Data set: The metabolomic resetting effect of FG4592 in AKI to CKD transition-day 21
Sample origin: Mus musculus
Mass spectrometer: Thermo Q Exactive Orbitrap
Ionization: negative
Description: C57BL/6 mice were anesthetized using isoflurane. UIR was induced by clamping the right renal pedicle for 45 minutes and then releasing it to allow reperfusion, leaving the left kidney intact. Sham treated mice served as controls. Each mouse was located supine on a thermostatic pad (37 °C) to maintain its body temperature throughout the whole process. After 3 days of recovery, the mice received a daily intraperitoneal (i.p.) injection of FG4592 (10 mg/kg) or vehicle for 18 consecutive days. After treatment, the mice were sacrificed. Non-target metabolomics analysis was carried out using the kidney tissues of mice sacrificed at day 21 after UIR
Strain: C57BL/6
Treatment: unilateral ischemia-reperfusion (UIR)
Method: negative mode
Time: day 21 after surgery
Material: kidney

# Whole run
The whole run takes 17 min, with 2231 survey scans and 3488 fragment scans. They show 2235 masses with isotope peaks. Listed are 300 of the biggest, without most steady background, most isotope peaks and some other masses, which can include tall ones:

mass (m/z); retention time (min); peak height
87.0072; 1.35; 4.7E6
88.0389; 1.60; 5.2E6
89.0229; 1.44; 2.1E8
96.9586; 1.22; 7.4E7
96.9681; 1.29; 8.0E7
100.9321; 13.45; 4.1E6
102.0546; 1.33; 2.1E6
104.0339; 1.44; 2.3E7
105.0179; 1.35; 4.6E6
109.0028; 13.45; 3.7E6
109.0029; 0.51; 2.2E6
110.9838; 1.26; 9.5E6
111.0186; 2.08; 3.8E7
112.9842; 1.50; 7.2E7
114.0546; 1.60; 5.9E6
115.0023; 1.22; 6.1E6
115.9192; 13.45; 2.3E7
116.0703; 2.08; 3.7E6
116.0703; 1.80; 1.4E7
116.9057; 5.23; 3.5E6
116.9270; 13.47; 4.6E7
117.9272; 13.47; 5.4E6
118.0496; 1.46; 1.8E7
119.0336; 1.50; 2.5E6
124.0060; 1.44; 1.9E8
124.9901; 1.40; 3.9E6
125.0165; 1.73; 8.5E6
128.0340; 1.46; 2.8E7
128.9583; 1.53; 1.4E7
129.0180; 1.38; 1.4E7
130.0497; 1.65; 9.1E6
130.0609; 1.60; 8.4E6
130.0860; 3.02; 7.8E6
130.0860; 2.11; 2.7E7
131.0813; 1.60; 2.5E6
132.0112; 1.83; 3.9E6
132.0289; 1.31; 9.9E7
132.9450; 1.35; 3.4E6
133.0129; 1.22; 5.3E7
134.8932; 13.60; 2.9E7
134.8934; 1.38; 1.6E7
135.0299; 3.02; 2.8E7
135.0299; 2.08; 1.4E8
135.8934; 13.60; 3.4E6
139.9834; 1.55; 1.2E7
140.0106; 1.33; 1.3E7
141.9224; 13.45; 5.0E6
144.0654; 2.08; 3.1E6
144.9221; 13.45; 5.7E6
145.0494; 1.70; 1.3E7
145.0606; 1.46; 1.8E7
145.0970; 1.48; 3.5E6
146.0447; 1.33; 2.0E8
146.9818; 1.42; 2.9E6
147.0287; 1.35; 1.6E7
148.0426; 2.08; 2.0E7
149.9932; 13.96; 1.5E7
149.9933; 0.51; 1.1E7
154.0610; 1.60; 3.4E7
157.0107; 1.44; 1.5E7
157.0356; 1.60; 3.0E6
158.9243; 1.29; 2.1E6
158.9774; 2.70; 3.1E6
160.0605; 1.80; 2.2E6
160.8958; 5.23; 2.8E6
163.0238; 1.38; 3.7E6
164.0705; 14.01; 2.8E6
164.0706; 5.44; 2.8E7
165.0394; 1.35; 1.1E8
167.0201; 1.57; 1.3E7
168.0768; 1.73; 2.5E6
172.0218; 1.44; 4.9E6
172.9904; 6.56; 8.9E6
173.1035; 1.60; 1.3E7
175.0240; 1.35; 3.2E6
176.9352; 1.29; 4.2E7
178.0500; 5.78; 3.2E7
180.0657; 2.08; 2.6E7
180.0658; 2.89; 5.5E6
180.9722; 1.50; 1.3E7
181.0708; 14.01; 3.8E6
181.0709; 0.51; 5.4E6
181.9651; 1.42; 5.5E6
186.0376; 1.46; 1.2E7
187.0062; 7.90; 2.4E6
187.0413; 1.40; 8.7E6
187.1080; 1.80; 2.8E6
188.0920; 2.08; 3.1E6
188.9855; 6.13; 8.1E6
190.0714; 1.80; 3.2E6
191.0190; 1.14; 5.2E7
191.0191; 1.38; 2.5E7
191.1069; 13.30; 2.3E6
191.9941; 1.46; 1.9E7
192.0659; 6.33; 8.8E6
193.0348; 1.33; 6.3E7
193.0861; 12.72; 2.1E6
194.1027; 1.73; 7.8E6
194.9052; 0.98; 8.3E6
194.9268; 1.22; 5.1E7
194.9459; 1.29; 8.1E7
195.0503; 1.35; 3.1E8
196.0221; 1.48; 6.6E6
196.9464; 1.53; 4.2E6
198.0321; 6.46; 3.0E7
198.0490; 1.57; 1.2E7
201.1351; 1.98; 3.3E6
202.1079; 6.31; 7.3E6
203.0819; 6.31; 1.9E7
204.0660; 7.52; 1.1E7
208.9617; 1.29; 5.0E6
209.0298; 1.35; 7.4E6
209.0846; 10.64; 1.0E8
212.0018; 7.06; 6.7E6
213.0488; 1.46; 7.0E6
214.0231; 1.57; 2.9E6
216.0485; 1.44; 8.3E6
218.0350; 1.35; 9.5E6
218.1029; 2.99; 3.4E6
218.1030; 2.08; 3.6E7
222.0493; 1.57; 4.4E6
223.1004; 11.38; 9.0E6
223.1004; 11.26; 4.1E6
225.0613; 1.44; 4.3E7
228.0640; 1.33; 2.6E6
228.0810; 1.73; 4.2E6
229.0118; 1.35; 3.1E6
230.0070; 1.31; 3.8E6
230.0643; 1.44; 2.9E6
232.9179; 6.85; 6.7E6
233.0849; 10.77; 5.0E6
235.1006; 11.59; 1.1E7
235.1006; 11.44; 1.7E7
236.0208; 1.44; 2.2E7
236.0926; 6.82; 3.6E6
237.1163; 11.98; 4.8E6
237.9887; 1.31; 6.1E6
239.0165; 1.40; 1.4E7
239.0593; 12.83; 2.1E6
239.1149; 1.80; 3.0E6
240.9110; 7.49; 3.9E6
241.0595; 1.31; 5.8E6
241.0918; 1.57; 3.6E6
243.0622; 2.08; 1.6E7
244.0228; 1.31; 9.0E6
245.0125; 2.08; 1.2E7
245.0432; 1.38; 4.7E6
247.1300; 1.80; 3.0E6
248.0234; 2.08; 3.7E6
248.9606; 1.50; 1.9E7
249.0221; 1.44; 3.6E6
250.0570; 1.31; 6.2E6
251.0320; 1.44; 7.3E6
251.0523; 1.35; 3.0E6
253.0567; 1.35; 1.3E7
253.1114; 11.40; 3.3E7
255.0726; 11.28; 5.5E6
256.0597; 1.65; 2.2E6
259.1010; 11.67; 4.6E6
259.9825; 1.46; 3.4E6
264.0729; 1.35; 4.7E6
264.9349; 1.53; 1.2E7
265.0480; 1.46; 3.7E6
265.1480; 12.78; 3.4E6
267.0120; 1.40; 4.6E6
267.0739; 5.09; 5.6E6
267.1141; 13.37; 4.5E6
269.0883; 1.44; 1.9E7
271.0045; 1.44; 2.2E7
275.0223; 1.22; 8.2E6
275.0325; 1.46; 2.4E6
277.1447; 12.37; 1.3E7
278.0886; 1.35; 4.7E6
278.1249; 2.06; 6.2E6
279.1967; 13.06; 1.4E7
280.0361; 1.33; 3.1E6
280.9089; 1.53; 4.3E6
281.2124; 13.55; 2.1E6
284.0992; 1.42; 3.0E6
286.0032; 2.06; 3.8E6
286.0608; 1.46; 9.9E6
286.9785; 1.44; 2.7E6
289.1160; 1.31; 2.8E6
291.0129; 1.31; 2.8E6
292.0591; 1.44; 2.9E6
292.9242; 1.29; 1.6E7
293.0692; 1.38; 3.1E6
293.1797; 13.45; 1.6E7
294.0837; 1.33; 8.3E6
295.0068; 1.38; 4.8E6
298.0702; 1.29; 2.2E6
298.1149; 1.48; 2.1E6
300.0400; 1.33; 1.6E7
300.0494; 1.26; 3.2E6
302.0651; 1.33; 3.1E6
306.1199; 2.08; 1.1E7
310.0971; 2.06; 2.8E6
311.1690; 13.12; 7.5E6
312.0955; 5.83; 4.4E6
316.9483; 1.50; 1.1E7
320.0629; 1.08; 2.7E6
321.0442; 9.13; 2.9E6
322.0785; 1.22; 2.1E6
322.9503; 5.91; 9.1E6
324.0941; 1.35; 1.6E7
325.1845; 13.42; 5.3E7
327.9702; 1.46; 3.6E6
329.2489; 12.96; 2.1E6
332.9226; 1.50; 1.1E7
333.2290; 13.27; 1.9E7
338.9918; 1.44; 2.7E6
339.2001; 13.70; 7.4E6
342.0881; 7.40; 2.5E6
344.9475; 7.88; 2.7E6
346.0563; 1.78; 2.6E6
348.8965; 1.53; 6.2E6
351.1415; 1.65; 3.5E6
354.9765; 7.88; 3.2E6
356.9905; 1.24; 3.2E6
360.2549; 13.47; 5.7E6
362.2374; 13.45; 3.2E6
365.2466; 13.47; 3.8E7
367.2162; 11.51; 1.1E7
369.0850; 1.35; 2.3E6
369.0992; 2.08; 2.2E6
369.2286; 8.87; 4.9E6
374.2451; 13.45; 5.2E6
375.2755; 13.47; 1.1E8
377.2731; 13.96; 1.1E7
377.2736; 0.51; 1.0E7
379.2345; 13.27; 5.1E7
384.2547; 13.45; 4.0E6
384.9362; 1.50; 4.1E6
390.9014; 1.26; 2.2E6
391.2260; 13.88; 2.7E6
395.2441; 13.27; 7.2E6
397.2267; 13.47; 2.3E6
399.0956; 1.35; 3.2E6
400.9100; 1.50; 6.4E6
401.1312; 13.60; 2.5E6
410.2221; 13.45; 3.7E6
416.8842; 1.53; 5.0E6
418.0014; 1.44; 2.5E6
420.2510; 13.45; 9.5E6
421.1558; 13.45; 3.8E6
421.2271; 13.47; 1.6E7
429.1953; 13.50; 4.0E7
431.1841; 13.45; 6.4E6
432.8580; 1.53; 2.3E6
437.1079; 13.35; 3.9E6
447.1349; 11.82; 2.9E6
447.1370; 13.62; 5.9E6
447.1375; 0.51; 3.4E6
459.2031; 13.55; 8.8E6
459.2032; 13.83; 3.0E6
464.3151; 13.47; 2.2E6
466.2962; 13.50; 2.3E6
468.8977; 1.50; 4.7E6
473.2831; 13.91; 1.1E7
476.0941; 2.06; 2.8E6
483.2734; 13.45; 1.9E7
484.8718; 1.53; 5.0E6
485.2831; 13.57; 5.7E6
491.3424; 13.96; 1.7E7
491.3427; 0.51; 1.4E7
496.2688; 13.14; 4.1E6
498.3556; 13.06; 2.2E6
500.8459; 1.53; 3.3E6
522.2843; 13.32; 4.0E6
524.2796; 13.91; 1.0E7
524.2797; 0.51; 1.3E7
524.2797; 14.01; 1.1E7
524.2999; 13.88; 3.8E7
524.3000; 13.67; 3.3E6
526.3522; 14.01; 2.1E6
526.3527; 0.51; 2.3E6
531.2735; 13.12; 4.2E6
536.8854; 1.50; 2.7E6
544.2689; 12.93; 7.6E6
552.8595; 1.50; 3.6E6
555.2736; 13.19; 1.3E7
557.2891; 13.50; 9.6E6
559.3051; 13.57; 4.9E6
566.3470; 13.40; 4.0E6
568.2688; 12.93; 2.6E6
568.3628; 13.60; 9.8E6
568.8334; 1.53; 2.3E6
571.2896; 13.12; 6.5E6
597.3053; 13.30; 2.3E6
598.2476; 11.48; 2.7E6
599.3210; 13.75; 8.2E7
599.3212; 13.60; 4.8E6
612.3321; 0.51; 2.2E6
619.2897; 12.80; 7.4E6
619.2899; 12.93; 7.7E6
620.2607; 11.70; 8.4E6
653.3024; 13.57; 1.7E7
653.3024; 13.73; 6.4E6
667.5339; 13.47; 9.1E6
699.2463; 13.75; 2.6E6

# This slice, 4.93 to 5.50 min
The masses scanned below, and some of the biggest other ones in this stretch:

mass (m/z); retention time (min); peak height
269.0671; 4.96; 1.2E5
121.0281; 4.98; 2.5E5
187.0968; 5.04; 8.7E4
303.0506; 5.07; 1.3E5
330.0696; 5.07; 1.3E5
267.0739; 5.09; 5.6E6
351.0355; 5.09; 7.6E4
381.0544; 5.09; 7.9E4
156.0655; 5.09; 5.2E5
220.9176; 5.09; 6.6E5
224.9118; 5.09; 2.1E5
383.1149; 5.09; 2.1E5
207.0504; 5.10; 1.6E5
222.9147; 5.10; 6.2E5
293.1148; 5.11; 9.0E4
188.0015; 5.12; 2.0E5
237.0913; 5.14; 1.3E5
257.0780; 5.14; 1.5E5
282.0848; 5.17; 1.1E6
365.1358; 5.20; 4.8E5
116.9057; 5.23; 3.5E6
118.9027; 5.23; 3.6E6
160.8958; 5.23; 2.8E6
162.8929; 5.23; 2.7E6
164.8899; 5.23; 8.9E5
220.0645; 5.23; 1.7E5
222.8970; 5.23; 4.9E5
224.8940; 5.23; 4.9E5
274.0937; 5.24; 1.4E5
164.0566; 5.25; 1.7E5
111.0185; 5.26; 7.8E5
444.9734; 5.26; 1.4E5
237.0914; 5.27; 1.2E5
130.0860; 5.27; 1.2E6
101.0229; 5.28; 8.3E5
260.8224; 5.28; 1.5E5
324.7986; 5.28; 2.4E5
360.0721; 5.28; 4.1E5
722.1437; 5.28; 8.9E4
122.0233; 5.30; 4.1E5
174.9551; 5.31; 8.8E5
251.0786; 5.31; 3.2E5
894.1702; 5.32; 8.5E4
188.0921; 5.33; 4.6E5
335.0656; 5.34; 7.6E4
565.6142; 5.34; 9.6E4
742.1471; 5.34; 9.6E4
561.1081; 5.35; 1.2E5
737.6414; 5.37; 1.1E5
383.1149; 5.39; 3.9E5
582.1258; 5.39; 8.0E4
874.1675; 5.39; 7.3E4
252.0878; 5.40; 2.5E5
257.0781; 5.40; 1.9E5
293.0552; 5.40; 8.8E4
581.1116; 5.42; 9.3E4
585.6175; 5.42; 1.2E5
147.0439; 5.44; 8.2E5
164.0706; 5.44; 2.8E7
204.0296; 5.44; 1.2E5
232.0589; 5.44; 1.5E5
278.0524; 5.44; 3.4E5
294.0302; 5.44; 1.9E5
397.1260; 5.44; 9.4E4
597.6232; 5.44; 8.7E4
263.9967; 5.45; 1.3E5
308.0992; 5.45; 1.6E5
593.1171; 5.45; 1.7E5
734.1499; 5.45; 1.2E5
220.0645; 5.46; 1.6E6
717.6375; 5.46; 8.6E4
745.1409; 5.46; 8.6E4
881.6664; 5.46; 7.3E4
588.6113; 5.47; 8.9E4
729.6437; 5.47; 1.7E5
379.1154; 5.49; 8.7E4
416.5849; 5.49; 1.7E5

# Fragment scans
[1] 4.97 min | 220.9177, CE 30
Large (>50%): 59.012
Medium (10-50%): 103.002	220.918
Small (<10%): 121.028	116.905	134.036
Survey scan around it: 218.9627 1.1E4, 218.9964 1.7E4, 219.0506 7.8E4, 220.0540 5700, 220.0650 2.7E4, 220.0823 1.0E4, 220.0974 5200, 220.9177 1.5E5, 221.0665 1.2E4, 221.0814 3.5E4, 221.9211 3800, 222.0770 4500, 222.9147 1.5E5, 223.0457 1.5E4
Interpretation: Best ion formula, uncertain: C4H4Cl3O4-. Confidence 0.50.
Peak assignments:
  59.012 C2H3O2- loss of C2HCl3O2
  103.002 C3H3O4- loss of CHCl3
  220.918 C4H4Cl3O4- (precursor)
Chance of each structure for C4H5Cl3O4 [M-H]-:
  4,4,4-trichloro-2,3-dihydroxybutanoic acid, O=C(O)C(O)C(O)C(Cl)(Cl)Cl (0.45)
  something else (0.55)

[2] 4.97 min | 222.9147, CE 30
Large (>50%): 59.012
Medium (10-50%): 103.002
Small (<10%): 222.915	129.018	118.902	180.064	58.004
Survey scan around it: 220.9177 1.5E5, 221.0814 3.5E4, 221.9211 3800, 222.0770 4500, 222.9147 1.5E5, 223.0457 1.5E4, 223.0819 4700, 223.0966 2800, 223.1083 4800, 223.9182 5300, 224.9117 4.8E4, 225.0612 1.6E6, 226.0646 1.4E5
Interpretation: Candidate ion formulas, none certain: C6H5BrClO2- 0.62. Top candidate: [M-H]- of C6H6BrClO2. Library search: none.

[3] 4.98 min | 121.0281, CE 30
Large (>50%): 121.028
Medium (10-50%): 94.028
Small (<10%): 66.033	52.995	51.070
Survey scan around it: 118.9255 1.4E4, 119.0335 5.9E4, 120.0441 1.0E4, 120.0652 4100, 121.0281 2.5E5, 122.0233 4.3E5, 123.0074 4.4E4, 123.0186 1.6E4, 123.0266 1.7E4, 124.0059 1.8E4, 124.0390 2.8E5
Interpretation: Best ion formula, uncertain: C7H5O2-. A better scan would help confirm this.

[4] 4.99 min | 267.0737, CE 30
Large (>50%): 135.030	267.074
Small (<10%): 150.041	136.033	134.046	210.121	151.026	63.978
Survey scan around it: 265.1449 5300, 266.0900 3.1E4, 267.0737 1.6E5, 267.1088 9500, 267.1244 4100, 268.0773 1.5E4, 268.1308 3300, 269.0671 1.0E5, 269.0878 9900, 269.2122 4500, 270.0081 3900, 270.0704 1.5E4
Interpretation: Mass differences fit C5H8O4 to 135.030. Candidate ion formulas, none certain: C8H16N2O6P- 0.46; C9H16ClN2O5- 0.26. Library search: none.

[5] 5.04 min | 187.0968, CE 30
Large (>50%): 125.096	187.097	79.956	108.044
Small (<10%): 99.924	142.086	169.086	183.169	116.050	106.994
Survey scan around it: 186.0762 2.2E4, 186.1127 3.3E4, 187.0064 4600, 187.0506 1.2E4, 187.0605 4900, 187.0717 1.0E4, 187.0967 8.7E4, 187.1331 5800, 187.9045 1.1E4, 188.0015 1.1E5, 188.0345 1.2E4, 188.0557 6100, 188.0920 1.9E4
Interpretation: C9H15O4-; most likely C9H16O4 as [M-H]-. No structure assigned.

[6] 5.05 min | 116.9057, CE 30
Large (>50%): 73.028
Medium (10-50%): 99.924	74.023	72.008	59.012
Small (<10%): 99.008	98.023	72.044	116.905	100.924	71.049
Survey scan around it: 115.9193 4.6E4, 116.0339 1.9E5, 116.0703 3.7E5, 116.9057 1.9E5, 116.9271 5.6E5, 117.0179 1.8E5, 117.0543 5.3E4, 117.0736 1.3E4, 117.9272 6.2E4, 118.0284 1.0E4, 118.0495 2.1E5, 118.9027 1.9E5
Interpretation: No formula scored well. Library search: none. The spectrum may be mixed.

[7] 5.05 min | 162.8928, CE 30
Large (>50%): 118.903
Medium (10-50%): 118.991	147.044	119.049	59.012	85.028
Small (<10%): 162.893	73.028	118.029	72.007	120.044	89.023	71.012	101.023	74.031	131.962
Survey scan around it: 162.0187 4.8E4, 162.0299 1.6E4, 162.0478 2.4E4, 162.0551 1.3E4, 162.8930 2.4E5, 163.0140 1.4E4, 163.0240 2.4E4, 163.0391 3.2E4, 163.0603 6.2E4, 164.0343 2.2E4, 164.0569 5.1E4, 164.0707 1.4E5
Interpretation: Best ion formula, uncertain: C2Cl3O2-. What was isolated is the M+2 isotope of that ion.

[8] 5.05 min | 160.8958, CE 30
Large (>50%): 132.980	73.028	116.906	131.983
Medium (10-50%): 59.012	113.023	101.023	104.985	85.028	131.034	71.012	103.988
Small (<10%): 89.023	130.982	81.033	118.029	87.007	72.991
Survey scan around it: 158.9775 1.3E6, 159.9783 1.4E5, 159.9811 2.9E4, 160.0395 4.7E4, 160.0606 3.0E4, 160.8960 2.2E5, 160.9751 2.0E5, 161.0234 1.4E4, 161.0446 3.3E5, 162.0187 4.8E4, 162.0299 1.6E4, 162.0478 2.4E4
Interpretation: The ion is C2Cl3O2-. Some main peaks are unassigned, so the spectrum may be mixed. The spectrum may be mixed.

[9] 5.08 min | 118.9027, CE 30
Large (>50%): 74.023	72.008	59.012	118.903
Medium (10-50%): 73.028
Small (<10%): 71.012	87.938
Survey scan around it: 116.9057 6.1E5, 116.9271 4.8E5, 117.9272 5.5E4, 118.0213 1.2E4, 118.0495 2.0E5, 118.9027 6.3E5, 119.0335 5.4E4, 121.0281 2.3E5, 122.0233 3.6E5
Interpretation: No formula scored well. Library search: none.

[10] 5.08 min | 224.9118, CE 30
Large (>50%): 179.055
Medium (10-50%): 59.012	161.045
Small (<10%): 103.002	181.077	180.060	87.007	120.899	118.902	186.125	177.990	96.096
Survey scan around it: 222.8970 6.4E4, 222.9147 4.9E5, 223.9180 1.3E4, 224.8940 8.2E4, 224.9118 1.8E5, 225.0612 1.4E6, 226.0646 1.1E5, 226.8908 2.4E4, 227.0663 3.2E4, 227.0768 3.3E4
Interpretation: No formula scored well. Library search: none. The spectrum may be mixed.

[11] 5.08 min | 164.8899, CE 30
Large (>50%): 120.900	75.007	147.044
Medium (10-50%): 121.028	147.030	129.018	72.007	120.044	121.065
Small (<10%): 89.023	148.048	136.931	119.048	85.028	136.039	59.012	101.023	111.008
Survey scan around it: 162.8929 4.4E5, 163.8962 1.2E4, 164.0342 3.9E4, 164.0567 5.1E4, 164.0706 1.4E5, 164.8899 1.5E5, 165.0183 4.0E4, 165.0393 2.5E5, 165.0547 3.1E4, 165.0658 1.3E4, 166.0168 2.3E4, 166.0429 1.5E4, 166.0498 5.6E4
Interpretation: Mass differences fit CO2 to 120.900. No formula scored well. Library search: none. The spectrum may be mixed.

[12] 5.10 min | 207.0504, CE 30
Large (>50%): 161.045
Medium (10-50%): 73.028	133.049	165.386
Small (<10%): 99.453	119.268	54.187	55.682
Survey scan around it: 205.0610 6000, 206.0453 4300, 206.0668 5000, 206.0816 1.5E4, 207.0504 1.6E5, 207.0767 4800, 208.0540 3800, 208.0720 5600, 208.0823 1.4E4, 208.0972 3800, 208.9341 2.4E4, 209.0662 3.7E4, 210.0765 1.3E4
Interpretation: The ion is C7H11O7-. Confidence 1.00.
Peak assignments:
  73.028 C3H5O2- loss of C4H6O5
  133.049 C5H9O4- loss of C2H2O3
  161.045 C6H9O5- loss of CH2O2

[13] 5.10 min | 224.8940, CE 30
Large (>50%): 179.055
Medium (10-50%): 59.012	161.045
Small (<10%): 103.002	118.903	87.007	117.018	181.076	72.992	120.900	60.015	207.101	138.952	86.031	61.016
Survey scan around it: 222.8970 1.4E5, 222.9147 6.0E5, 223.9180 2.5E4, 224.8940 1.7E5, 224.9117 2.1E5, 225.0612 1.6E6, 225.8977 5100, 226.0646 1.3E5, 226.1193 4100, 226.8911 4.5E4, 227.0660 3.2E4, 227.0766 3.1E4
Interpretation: No formula scored well. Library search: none. The spectrum may be mixed.

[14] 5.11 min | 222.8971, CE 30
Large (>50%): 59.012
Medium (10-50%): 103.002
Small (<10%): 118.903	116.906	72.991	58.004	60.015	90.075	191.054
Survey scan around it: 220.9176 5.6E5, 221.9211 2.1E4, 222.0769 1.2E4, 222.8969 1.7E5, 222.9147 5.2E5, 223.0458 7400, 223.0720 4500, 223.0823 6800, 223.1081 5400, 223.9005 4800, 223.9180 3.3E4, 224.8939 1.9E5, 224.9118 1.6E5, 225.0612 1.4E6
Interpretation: No formula scored well. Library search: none. The spectrum may be mixed.

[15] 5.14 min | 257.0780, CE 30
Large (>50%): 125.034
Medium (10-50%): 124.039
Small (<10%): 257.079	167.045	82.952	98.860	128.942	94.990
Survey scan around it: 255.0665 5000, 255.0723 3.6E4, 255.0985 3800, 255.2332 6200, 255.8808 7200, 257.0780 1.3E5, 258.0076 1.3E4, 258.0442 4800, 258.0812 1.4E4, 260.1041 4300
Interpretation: Mass differences fit C5H8O4 to 125.034. Candidate ion formulas, none certain: C10H13N2O6- 0.23; C9H14N4O3P- 0.14. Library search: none.

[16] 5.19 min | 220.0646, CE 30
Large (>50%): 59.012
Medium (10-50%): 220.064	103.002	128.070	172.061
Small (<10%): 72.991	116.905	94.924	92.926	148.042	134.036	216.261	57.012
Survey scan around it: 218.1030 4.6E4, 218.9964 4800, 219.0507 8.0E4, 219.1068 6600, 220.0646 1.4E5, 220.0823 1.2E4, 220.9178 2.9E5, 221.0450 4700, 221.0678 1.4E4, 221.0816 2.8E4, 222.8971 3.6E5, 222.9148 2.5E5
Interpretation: C8H14NO4S-; most likely C8H15NO4S as [M-H]-. No structure assigned. Confidence 0.93. Likely class: Carboxylic acids and derivatives. A better scan would help confirm this.
Peak assignments:
  59.012 C2H3O2- loss of C6H11NO2S
  72.991 C2HO3- loss of C6H13NOS
  103.002 C3H3O4- loss of C5H11NS
  128.070 C6H10NO2- loss of C2H4O2S
  172.061 C7H10NO4- loss of CH4S
  220.064 C8H14NO4S- (precursor)
Chance of each structure for C8H15NO4S [M-H]-:
  N-lactoyl-Methionine, CSCCC(NC(=O)C(C)O)C(=O)O (0.11)
  2-(1-carboxyethylamino)-4-methylsulfanylbutanoic acid, CSCCC(NC(C)C(=O)O)C(=O)O (0.09)
  something else (0.80)

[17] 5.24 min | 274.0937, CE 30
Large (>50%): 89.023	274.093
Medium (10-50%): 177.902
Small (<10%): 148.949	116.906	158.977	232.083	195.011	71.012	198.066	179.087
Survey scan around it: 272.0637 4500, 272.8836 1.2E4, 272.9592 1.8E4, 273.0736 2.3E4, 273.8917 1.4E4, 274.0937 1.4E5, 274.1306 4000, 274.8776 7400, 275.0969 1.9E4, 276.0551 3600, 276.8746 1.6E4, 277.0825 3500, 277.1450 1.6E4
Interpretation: The ion is C11H16NO7-. A better scan would help confirm this. Confidence 0.98.
Peak assignments:
  89.023 C3H5O3- loss of C8H11NO4
  274.093 C11H16NO7- (precursor)

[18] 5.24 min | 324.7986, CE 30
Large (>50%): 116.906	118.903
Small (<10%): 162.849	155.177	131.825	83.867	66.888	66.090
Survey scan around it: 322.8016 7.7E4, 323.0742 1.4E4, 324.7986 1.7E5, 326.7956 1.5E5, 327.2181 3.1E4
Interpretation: Reads as inorganic or metal-containing ion. Confidence 0.65.

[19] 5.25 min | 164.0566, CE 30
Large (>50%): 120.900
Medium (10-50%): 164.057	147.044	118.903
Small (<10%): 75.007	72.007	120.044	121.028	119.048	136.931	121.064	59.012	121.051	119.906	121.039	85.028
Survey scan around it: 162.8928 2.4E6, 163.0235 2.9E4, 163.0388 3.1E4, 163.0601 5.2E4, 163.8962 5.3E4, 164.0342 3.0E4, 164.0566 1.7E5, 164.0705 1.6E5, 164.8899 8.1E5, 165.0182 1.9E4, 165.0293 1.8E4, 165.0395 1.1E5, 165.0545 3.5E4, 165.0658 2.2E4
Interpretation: Best ion formula, uncertain: C5H10NO5-. This ion alone may not settle the call. Some main peaks are unassigned, so the spectrum may be mixed. The spectrum may be mixed.

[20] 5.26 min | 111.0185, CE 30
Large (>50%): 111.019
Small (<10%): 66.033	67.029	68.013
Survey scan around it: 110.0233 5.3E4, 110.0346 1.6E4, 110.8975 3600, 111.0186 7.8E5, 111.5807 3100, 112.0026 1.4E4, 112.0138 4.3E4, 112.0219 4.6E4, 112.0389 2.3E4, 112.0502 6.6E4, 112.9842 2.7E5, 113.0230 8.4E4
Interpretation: C4H3N2O2-; most likely C4H4N2O2 as [M-H]-. No structure assigned.

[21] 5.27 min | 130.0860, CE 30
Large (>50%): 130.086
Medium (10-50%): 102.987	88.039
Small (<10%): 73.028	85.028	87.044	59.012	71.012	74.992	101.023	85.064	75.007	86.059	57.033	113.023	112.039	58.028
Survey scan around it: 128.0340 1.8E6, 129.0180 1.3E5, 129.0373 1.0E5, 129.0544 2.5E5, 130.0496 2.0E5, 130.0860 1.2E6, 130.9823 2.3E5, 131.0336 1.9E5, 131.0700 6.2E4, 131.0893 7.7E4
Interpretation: C6H12NO2-; most likely C6H13NO2 as [M-H]-. No structure assigned. Confidence 0.86.
Peak assignments:
  57.033 C3H5O- loss of C3H7NO
  58.028 C2H4NO- loss of C4H8O
  59.012 C2H3O2- loss of C4H9N
  71.012 C3H3O2- loss of C3H9N
  73.028 C3H5O2- loss of C3H7N
  85.028 C4H5O2- loss of C2H7N
  85.064 C5H9O- loss of CH3NO
  86.059 C4H8NO- loss of C2H4O
  87.044 C4H7O2- loss of C2H5N
  88.039 C3H6NO2- loss of C3H6
  130.086 C6H12NO2- (precursor)

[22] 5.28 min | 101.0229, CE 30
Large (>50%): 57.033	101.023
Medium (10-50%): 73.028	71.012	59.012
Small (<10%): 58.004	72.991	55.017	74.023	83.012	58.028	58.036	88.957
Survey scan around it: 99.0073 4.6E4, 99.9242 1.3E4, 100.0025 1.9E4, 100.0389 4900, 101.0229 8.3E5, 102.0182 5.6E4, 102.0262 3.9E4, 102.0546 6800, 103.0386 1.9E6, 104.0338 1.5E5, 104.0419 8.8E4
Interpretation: The ion is C4H5O3-. A better scan would help confirm this. Confidence 0.98.
Peak assignments:
  57.033 C3H5O- loss of CO2
  59.012 C2H3O2- loss of C2H2O
  71.012 C3H3O2- loss of CH2O
  73.028 C3H5O2- loss of CO
  101.023 C4H5O3- (precursor)

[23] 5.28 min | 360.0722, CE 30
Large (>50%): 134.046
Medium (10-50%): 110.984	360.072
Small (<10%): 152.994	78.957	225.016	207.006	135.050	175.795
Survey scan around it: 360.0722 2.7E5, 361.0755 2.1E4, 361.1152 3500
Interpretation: Likely COP(=O)(O)OCC1OC(n2cnc3c(N)ncnc32)C(O)C1O (C11H16N5O7P, [M-H]-). Confidence 0.72. Likely class: Purine nucleotides.
Peak assignments:
  78.957 O3P- metaphosphate
Chance of each structure for C11H16N5O7P [M-H]-:
  COP(=O)(O)OCC1OC(n2cnc3c(N)ncnc32)C(O)C1O (0.72)
  COP(=O)(O)OC1C(CO)OC(n2cnc3c(N)ncnc32)C1O (0.03)
  something else (0.25)

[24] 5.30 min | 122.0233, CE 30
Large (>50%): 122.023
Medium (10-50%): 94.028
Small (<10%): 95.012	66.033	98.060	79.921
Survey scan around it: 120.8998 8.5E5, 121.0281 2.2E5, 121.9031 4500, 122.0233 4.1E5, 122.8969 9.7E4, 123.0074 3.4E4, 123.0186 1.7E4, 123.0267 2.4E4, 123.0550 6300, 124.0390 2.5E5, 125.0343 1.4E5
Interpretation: C6H4NO2-; most likely C6H5NO2 as [M-H]-. No structure assigned. Confidence 0.89.
Peak assignments:
  66.033 C4H4N- loss of C2O2
  94.028 C5H4NO- loss of CO
  95.012 C5H3O2- loss of HCN
  122.023 C6H4NO2- (precursor)

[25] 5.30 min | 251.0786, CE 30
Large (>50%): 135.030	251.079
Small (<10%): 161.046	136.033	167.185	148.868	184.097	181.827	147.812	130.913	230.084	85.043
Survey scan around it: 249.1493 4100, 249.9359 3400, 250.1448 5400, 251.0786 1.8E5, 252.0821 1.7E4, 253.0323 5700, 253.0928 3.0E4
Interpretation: Likely Deoxyinosine, O=c1[nH]cnc2c1ncn2C1CC(O)C(CO)O1 (C10H12N4O4, [M-H]-). Confidence 0.77.
Peak assignments:
  135.030 C5H3N4O- loss of C5H8O3
  161.046 C7H5N4O- loss of C3H6O3
  251.079 C10H11N4O4- (precursor)
Chance of each structure for C10H12N4O4 [M-H]-:
  Deoxyinosine, O=c1[nH]cnc2c1ncn2C1CC(O)C(CO)O1 (0.77)
  something else (0.23)

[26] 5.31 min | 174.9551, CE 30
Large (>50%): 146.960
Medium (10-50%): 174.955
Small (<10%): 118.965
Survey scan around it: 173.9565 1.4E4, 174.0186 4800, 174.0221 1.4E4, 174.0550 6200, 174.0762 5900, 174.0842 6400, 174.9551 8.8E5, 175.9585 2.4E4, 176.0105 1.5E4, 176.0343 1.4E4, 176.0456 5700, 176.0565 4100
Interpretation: Probably not a sample metabolite as such: calcium adduct ion, CaC3H3O6-. Confidence 0.89.

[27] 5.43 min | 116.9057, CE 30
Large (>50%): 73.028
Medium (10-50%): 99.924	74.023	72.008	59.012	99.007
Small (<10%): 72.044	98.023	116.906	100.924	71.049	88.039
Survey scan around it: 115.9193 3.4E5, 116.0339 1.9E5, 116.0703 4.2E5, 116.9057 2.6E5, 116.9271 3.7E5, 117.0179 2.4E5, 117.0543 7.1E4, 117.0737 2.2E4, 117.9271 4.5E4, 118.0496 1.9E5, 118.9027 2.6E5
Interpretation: No formula scored well. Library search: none. The spectrum may be mixed.

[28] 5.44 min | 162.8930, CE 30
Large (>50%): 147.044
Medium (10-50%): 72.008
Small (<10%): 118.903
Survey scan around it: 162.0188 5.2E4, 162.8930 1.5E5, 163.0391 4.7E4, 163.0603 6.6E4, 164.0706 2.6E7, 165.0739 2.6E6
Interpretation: Best ion formula, uncertain: C2Cl3O2-. What was isolated is the M+2 isotope of that ion. The spectrum may be mixed.

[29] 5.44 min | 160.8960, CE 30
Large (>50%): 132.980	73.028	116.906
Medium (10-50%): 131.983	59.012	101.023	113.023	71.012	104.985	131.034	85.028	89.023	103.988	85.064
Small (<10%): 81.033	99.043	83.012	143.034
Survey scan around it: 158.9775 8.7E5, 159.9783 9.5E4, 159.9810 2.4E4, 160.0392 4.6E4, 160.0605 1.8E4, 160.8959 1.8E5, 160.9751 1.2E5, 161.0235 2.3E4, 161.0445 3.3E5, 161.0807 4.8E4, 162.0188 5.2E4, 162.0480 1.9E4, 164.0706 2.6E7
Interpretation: The ion is C2Cl3O2-. Some main peaks are unassigned, so the spectrum may be mixed. The spectrum may be mixed.

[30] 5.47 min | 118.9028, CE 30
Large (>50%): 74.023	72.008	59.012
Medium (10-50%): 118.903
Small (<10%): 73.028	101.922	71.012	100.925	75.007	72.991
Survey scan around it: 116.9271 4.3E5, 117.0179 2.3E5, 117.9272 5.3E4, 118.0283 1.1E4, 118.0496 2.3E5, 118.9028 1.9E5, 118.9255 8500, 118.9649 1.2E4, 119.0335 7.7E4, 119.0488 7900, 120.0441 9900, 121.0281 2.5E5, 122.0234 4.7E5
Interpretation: No formula scored well. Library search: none.

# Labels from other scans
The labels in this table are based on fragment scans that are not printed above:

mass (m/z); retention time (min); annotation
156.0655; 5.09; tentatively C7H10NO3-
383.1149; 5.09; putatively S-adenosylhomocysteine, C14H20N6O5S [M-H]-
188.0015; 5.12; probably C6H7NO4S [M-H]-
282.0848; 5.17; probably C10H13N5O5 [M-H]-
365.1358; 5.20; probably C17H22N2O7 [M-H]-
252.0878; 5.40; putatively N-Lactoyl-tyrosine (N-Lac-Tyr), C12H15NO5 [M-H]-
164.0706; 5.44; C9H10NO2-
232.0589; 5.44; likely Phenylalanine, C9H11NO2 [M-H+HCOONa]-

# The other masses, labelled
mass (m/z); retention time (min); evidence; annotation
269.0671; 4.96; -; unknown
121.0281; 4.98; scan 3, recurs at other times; tentatively C7H5O2- (perhaps background, or a peak's tail)
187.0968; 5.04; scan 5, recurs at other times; probably C9H16O4 [M-H]- (perhaps background, or a peak's tail)
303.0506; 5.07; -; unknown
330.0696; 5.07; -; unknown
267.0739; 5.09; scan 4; unknown
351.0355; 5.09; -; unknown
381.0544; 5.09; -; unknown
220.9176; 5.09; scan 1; tentatively C4H4Cl3O4-
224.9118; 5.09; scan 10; unknown
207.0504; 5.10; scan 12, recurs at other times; C7H11O7- (perhaps background, or a peak's tail)
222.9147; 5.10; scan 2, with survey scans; probably an isotope peak of 220.9176
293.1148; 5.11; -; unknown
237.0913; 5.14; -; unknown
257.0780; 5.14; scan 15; unknown
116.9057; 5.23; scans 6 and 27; unknown
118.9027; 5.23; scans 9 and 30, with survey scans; probably an isotope peak of 116.9057
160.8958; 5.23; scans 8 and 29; probably C2Cl3O2- (the spectrum may be mixed)
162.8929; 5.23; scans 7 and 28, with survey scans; probably an isotope peak of 160.8958
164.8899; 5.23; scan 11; unknown
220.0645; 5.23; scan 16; probably C8H15NO4S [M-H]-
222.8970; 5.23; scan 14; unknown
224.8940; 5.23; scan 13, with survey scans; probably an isotope peak of 222.8970
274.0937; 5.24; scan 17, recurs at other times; probably C11H16NO7- (perhaps background, or a peak's tail)
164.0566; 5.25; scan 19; tentatively C5H10NO5- (the spectrum may be mixed)
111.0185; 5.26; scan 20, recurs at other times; probably C4H4N2O2 [M-H]- (perhaps background, or a peak's tail)
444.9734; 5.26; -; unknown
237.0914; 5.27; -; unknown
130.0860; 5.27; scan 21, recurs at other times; probably C6H13NO2 [M-H]- (perhaps background, or a peak's tail)
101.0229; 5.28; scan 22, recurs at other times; probably C4H5O3- (perhaps background, or a peak's tail)
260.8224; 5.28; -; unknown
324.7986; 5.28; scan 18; probably an inorganic or metal-containing ion
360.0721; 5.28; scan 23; likely COP(=O)(O)OCC1OC(n2cnc3c(N)ncnc32)C(O)C1O, C11H16N5O7P [M-H]-
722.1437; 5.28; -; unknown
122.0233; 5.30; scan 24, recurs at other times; probably C6H5NO2 [M-H]- (perhaps background, or a peak's tail)
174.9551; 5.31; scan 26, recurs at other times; probably a calcium adduct ion (perhaps background, or a peak's tail)
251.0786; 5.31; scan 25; likely Deoxyinosine, C10H12N4O4 [M-H]-
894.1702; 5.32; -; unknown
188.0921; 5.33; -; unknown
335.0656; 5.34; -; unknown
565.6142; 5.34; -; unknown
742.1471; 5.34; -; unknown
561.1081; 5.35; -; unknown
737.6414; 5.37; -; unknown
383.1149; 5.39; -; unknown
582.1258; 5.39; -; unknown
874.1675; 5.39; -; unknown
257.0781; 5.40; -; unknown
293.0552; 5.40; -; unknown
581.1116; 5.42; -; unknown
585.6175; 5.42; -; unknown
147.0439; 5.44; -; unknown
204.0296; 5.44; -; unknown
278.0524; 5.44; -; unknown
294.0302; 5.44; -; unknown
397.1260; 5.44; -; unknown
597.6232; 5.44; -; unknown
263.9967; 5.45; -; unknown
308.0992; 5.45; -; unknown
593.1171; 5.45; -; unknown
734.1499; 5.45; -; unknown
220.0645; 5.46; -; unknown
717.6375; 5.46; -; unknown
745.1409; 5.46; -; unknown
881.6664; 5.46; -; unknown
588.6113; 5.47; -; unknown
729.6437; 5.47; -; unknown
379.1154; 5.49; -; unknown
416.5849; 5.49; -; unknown